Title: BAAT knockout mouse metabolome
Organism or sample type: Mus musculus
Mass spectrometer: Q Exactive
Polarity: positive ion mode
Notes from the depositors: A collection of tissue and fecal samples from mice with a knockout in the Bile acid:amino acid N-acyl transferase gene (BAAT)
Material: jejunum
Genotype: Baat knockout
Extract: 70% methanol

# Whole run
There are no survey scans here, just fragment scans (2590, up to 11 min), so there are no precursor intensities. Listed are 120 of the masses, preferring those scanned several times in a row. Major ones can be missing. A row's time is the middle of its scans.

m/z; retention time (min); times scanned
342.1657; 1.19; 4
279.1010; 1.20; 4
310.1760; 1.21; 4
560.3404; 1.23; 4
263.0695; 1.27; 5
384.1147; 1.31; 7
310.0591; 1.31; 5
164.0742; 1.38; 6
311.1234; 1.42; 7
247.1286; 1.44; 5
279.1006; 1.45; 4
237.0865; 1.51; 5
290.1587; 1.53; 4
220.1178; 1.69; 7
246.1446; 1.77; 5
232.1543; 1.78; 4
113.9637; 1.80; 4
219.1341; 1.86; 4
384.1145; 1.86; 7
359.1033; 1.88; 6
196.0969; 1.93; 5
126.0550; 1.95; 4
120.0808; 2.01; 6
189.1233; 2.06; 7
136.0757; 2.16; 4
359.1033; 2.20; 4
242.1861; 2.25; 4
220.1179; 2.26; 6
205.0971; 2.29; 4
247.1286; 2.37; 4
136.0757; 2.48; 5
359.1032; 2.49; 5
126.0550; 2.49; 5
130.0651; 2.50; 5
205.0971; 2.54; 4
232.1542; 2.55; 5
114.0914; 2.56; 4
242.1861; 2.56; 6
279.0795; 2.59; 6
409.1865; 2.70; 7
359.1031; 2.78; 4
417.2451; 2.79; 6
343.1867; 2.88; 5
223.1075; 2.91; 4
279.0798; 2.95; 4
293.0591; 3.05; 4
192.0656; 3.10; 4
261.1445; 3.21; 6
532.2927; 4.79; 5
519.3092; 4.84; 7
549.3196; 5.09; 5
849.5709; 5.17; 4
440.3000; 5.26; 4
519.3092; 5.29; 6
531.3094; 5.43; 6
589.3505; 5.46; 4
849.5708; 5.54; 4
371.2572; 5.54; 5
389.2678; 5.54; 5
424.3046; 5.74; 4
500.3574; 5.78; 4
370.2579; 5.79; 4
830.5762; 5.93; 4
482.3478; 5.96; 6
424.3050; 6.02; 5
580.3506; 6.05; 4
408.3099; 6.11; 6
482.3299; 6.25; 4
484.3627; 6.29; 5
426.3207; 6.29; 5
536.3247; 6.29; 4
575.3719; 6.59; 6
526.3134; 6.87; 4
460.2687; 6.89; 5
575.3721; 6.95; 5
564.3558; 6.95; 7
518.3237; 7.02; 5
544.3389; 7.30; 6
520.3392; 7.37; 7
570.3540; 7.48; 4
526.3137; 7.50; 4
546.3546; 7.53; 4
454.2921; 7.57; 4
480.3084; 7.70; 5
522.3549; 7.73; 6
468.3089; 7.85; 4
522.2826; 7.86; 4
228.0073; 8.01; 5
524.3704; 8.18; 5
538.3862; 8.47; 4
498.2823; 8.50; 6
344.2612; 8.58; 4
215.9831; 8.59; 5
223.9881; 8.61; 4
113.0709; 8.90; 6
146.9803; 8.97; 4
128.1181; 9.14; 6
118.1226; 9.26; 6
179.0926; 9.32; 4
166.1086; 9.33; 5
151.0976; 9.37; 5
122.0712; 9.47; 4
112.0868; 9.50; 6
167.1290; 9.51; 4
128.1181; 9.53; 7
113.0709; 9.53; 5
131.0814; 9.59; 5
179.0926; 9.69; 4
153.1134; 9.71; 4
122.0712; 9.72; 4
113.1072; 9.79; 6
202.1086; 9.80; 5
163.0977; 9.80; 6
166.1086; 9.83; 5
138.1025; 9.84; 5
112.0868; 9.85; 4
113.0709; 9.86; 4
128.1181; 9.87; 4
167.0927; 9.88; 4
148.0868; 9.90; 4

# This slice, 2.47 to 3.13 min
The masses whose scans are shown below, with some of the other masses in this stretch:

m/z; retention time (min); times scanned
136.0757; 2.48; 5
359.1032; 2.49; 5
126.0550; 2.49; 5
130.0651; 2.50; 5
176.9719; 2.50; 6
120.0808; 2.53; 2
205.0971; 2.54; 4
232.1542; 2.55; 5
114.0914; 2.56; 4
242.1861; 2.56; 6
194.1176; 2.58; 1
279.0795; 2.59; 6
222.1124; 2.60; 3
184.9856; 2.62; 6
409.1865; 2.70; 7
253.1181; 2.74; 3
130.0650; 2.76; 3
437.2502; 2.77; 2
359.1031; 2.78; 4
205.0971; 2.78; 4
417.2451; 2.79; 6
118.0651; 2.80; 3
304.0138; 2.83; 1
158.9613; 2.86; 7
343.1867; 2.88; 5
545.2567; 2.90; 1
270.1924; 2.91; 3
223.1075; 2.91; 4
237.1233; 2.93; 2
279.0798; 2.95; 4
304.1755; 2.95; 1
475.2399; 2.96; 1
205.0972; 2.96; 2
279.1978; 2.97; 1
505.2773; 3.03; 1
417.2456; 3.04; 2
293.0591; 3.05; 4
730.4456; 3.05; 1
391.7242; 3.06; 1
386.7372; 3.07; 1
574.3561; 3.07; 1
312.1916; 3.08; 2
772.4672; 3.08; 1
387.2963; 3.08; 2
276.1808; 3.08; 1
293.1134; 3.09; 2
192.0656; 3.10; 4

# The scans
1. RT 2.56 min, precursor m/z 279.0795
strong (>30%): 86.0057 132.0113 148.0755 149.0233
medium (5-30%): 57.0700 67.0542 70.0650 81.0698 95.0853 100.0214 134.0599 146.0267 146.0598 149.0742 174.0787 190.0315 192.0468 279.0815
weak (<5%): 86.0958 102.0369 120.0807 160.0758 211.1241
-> [M+H]+ of C13H14N2O3S, probably O=C(O)C1CSC(Cc2c[nH]c3ccc(O)cc23)N1. (p = 0.70).
Possible structures for C13H14N2O3S [M+H]+ (probability):
  O=C(O)C1CSC(Cc2c[nH]c3ccc(O)cc23)N1 0.70
  none of these 0.30
Fragment ions:
  57.0700: C4H9+
  67.0542: C5H7+
  70.0650: C4H8N+
  81.0698: C6H9+
  86.0057: C3H4NS+
  95.0853: C7H11+
  100.0214: C4H6NS+
  102.0369: C4H8NS+
  120.0807: C8H10N+
  132.0113: C4H6NO2S+ (piece *C1NC(C(=O)O)CS1)
  134.0599: C8H8NO+ (piece *c1c[nH]c2ccc(O)cc12)
  146.0267: C5H8NO2S+ (piece *CC1NC(C(=O)O)CS1)
  146.0598: C9H8NO+ (piece *Cc1c[nH]c2ccc(O)cc12)
  148.0755: C9H10NO+ (piece *Cc1c[nH]c2ccc(O)cc12)
  149.0233: C8H5O3+
  160.0758: C10H10NO+
  190.0315: C10H8NOS+
  192.0468: C10H10NOS+
  279.0815: C13H15N2O3S+ precursor

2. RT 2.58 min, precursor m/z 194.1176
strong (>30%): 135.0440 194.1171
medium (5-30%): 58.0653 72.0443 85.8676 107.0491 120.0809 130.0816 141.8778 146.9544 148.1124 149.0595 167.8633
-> [M]+ of C11H16NO2; best candidate, uncertain: (4-carboxyphenyl)methyl-trimethylazanium, C[N+](C)(C)Cc1ccc(C(=O)O)cc1. (p = 0.54).
Possible structures for C11H16NO2 [M]+ (probability):
  (4-carboxyphenyl)methyl-trimethylazanium, C[N+](C)(C)Cc1ccc(C(=O)O)cc1 0.54
  (3-carboxyphenyl)methyl-trimethylazanium, C[N+](C)(C)Cc1cccc(C(=O)O)c1 0.06
  none of these 0.40
Fragment ions:
  58.0653: C3H8N+
  72.0443: C3H6NO+
  107.0491: C7H7O+
  120.0809: C8H10N+
  135.0440: C8H7O2+
  148.1124: C10H14N+
  149.0595: C9H9O2+
  194.1171: C11H16NO2+ precursor

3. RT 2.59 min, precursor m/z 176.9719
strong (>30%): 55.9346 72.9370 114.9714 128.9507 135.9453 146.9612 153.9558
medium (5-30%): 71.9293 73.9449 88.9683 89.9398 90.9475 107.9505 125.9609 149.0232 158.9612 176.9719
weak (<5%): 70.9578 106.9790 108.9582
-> Reads as inorganic or metal-containing ion. (p = 0.80)

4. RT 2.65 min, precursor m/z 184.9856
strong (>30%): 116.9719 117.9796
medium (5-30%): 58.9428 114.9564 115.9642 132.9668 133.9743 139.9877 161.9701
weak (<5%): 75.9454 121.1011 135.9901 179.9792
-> Reads as inorganic or metal-containing ion. (p = 0.80)

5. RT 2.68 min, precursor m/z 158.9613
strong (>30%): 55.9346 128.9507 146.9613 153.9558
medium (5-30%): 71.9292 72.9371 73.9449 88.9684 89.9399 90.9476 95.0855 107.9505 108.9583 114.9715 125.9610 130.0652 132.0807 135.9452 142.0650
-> Reads as salt cluster ion. (p = 0.80)

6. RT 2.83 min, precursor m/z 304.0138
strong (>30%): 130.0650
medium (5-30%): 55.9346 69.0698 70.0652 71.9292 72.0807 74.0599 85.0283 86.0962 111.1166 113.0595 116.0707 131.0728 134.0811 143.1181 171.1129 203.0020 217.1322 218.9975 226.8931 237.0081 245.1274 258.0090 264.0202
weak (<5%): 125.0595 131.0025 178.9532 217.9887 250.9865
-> Tentative formulas, best first: C12H12Cl2NO4+, score 0.28. Low-mass fragments fit 113.0595 C6H9O2+, 86.0962 C5H12N+, 85.0283 C4H5O2+, 74.0599 C3H8NO+, 72.0807 C4H10N+, 70.0652 C4H8N+, 69.0698 C5H9+.

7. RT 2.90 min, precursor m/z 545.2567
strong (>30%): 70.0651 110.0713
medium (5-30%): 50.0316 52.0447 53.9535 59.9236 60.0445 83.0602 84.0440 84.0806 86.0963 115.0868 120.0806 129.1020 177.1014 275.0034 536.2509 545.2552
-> Low-mass fragments fit 129.1020 C6H13N2O+, 120.0806 C8H10N+, 115.0868 C5H11N2O+, 110.0713 C5H8N3+, 86.0963 C5H12N+, 84.0806 C5H10N+, 84.0440 C4H6NO+, 83.0602 C4H7N2+, 70.0651 C4H8N+, 60.0445 C2H6NO+. Often a marker: 120.0806 (phenylalanine immonium), 110.0713 (histidine immonium), 84.0806 (lysine or pipecolate immonium); isomers are possible.

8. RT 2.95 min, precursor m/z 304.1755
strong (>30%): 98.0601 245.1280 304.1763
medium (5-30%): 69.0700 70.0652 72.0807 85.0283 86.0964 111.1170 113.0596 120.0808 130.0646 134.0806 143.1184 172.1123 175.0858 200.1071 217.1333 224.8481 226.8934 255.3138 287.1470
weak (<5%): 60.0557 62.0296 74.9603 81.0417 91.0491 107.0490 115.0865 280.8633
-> [M+H]+ of C15H21N5O2; probably N=C(N)NCCCC1NC(=O)C(Cc2ccccc2)NC1=O or a near isomer. (p = 0.76).
Fragment ions:
  69.0700: C5H9+
  70.0652: C4H8N+
  72.0807: C4H10N+
  85.0283: C4H5O2+
  86.0964: C5H12N+
  98.0601: C5H8NO+
  107.0490: C7H7O+
  111.1170: C8H15+
  113.0596: C6H9O2+
  115.0865: C5H11N2O+
  120.0808: C8H10N+
  130.0646: C9H8N+
  143.1184: C7H15N2O+
  172.1123: C12H14N+
  175.0858: C10H11N2O+
  200.1071: C13H14NO+
  217.1333: C13H17N2O+
  245.1280: C14H17N2O2+
  304.1763: C15H22N5O2+ precursor

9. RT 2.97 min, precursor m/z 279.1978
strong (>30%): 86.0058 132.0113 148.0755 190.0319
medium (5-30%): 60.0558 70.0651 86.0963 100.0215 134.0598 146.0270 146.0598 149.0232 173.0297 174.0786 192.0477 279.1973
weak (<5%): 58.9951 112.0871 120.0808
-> Low-mass fragments fit 70.0651 C4H8N+. Often a marker: 70.0651 (proline immonium); isomers are possible.

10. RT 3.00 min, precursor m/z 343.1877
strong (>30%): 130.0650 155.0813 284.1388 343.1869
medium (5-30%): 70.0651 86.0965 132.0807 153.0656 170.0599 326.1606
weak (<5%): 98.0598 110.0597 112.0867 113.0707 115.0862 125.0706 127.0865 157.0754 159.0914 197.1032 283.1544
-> [M+H]+ of C17H22N6O2; a weak lead is NC(N)=NCCCC1NC(=O)C(Cc2c[nH]c3ccccc23)NC1=O or something close to it. (p = 0.61).
Fragment ions:
  70.0651: C4H8N+
  86.0965: C5H12N+
  98.0598: C5H8NO+
  110.0597: C6H8NO+
  112.0867: C5H10N3+
  113.0707: C5H9N2O+
  115.0862: C5H11N2O+
  125.0706: C6H9N2O+
  127.0865: C6H11N2O+
  130.0650: C9H8N+
  132.0807: C9H10N+
  153.0656: C7H9N2O2+
  155.0813: C7H11N2O2+
  157.0754: C10H9N2+
  159.0914: C10H11N2+
  170.0599: C11H8NO+
  197.1032: C8H13N4O2+
  283.1544: C16H19N4O+
  284.1388: C16H18N3O2+
  326.1606: C17H20N5O2+
  343.1869: C17H23N6O2+ precursor

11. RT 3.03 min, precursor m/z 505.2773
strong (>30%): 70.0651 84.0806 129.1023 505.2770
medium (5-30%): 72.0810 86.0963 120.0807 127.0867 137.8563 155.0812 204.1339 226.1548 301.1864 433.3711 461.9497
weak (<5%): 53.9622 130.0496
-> C24H37N6O6+; most likely C24H36N6O6 as [M+H]+. No structure assigned. (p = 0.90).
Possible structures for C24H36N6O6 [M+H]+ (probability):
  NCCCCC(NC(=O)C1CCCN1C(=O)CNC(=O)C(N)Cc1ccccc1)C(=O)NCC(=O)O (in silico) 0.16
  none of these 0.84
Fragment ions:
  70.0651: C4H8N+
  72.0810: C4H10N+
  84.0806: C5H10N+
  86.0963: C5H12N+
  120.0807: C8H10N+
  127.0867: C6H11N2O+
  129.1023: C6H13N2O+
  130.0496: C5H8NO3+
  155.0812: C7H11N2O2+
  204.1339: C8H18N3O3+
  226.1548: C11H20N3O2+
  301.1864: C13H25N4O4+
  505.2770: C24H37N6O6+ precursor

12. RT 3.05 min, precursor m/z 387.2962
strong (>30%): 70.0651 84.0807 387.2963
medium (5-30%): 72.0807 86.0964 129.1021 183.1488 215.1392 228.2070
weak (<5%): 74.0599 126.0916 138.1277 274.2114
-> C19H39N4O4+; most likely C19H38N4O4 as [M+H]+. No structure assigned. (p = 0.84).
Possible structures for C19H38N4O4 [M+H]+ (probability):
  CCC(C)C(NC(=O)C(NC(=O)C(N)CCCCN(C)C)C(C)C)C(=O)O (in silico) 0.05
  CC(C)CC(NC(=O)C(NC(=O)C(N)CCCCN(C)C)C(C)C)C(=O)O (in silico) 0.05
  none of these 0.90
Fragment ions:
  70.0651: C4H8N+
  72.0807: C4H10N+
  74.0599: C3H8NO+
  84.0807: C5H10N+
  86.0964: C5H12N+
  126.0916: C7H12NO+
  129.1021: C6H13N2O+
  138.1277: C9H16N+
  183.1488: C10H19N2O+
  215.1392: C10H19N2O3+
  228.2070: C12H26N3O+
  274.2114: C13H28N3O3+
  387.2963: C19H39N4O4+ precursor

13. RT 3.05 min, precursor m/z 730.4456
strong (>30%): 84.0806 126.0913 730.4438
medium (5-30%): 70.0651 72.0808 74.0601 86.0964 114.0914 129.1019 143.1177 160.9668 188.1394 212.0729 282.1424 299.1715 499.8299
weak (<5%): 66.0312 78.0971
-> Tentative composition C32H60N9O10+. This ion alone may not settle the call. (p = 0.57).
Fragment ions:
  70.0651: C4H8N+
  72.0808: C4H10N+
  74.0601: C3H8NO+
  84.0806: C5H10N+
  86.0964: C5H12N+
  114.0914: C6H12NO+
  126.0913: C7H12NO+
  129.1019: C6H13N2O+
  143.1177: C7H15N2O+
  188.1394: C8H18N3O2+
  282.1424: C9H16N9O2+
  730.4438: C32H60N9O10+ precursor

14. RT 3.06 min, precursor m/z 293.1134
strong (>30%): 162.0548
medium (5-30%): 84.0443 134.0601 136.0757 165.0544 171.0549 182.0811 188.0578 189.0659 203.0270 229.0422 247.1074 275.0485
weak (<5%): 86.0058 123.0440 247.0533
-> C14H17N2O5+; most likely C14H16N2O5 as [M+H]+. No structure assigned. (p = 0.77).
Fragment ions:
  84.0443: C4H6NO+
  123.0440: C7H7O2+
  134.0601: C8H8NO+
  136.0757: C8H10NO+
  162.0548: C9H8NO2+
  165.0544: C9H9O3+
  171.0549: C10H7N2O+
  182.0811: C9H12NO3+
  189.0659: C10H9N2O2+
  247.1074: C13H15N2O3+

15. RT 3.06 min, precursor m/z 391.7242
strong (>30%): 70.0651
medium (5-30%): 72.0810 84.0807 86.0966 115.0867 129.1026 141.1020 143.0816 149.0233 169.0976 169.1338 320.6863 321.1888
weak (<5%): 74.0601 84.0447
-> Low-mass fragments fit 169.1338 C9H17N2O+, 143.0816 C6H11N2O2+, 141.1020 C7H13N2O+, 129.1026 C6H13N2O+, 115.0867 C5H11N2O+, 86.0966 C5H12N+, 84.0807 C5H10N+, 72.0810 C4H10N+, 70.0651 C4H8N+. Often a marker: 84.0807 (lysine or pipecolate immonium), 70.0651 (proline immonium); isomers are possible.

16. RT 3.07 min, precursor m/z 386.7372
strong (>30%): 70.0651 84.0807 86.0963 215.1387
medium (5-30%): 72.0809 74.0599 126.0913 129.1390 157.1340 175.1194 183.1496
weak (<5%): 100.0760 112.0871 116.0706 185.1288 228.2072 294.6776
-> Low-mass fragments fit 157.1340 C8H17N2O+, 129.1390 C7H17N2+, 126.0913 C7H12NO+, 86.0963 C5H12N+, 84.0807 C5H10N+, 74.0599 C3H8NO+, 72.0809 C4H10N+, 70.0651 C4H8N+. Often a marker: 86.0963 (leucine or isoleucine immonium), 84.0807 (lysine or pipecolate immonium), 70.0651 (proline immonium); isomers are possible.

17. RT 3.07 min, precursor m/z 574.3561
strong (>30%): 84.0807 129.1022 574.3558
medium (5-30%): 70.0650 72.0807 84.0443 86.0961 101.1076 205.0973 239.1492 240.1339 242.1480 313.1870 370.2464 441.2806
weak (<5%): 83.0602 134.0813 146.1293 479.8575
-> Tentative composition C25H48N7O8+. (p = 0.59).
Fragment ions:
  70.0650: C4H8N+
  72.0807: C4H10N+
  83.0602: C4H7N2+
  84.0443: C4H6NO+
  84.0807: C5H10N+
  86.0961: C5H12N+
  101.1076: C5H13N2+
  129.1022: C6H13N2O+
  134.0813: C5H12NO3+
  146.1293: C6H16N3O+
  205.0973: C11H13N2O2+
  240.1339: C11H18N3O3+
  313.1870: C14H25N4O4+
  441.2806: C20H37N6O5+
  574.3558: C25H48N7O8+ precursor

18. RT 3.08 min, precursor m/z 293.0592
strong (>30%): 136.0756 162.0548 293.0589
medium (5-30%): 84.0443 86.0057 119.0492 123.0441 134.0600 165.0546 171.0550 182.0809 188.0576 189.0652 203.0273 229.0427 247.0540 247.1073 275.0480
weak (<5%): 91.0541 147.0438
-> Tentative formulas, best first: C13H13N2O4S+, score 0.62. The first would be C13H12N2O4S as [M+H]+. Under C13H13N2O4S+: assigned ions: 275.0480 C13H11N2O3S+, 247.0540 C12H11N2O2S+, 229.0427 C12H9N2OS+, 203.0273 C10H7N2OS+, 189.0652 C10H9N2O2+, 171.0550 C10H7N2O+, 165.0546 C9H9O3+, 162.0548 C9H8NO2+, 147.0438 C9H7O2+, 136.0756 C8H10NO+, 134.0600 C8H8NO+, 123.0441 C7H7O2+, 119.0492 C8H7O+, 91.0541 C7H7+, 86.0057 C3H4NS+, 84.0443 C4H6NO+. Losses from the precursor: H2O to 275.0480.

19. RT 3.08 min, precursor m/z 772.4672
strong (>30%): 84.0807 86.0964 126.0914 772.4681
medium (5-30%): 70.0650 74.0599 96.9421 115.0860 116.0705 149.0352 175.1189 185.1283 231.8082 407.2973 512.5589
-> Tentative composition C33H62N11O10+. (p = 0.75).
Fragment ions:
  70.0650: C4H8N+
  74.0599: C3H8NO+
  84.0807: C5H10N+
  86.0964: C5H12N+
  115.0860: C5H11N2O+
  116.0705: C5H10NO2+
  126.0914: C7H12NO+
  149.0352: C7H5N2O2+
  175.1189: C6H15N4O2+
  185.1283: C9H17N2O2+
  772.4681: C33H62N11O10+ precursor

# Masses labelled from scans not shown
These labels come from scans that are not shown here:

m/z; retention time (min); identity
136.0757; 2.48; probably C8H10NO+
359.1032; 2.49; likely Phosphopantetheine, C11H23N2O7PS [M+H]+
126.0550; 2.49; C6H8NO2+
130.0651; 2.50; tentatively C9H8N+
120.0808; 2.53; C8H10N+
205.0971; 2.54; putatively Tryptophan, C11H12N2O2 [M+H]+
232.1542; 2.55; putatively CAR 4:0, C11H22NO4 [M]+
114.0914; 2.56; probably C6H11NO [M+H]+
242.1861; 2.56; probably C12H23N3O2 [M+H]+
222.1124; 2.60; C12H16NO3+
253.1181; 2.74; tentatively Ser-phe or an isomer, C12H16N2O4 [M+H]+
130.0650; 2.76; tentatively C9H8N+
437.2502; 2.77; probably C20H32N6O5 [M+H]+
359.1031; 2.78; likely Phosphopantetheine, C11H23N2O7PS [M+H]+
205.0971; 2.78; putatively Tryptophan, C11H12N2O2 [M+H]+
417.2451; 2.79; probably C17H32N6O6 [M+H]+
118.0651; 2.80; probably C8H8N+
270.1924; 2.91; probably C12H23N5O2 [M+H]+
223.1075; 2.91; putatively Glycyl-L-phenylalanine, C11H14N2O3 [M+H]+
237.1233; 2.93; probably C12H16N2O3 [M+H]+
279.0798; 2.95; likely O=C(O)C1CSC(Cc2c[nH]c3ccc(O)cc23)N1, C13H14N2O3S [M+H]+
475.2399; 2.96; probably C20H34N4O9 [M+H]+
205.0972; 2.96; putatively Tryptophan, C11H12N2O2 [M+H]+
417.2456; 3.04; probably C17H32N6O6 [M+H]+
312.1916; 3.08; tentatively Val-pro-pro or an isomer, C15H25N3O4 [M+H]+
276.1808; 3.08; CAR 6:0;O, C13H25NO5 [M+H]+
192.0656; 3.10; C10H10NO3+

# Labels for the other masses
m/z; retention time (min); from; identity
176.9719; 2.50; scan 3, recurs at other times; probably an inorganic or metal-containing ion (perhaps background, or a peak's tail)
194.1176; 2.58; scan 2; tentatively (4-carboxyphenyl)methyl-trimethylazanium, C11H16NO2 [M]+, usually a lab contaminant
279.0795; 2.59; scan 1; likely O=C(O)C1CSC(Cc2c[nH]c3ccc(O)cc23)N1, C13H14N2O3S [M+H]+
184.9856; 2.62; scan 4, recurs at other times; probably an inorganic or metal-containing ion (perhaps background, or a peak's tail)
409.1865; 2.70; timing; probably [2M+H]+ of the molecule that gives 205.0971 (putatively Tryptophan)
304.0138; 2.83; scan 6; unknown
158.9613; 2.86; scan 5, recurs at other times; probably a salt cluster ion (perhaps background, or a peak's tail)
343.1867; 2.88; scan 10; tentatively NC(N)=NCCCC1NC(=O)C(Cc2c[nH]c3ccccc23)NC1=O or an isomer, C17H22N6O2 [M+H]+
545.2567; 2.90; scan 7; unknown
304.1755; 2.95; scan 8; likely N=C(N)NCCCC1NC(=O)C(Cc2ccccc2)NC1=O or an isomer, C15H21N5O2 [M+H]+
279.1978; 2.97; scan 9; unknown
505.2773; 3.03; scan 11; probably C24H36N6O6 [M+H]+
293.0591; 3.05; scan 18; unknown
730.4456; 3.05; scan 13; tentatively C32H60N9O10+
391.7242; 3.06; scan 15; unknown
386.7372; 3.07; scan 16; unknown
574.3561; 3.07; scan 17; tentatively C25H48N7O8+
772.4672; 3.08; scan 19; tentatively C33H62N11O10+
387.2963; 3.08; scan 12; probably C19H38N4O4 [M+H]+
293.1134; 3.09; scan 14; probably C14H16N2O5 [M+H]+

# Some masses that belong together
- At 2.78 min, 2 masses probably come from one molecule, putatively Tryptophan (C11H12N2O2): 205.0971 [M+H]+ and 409.1865 [2M+H]+.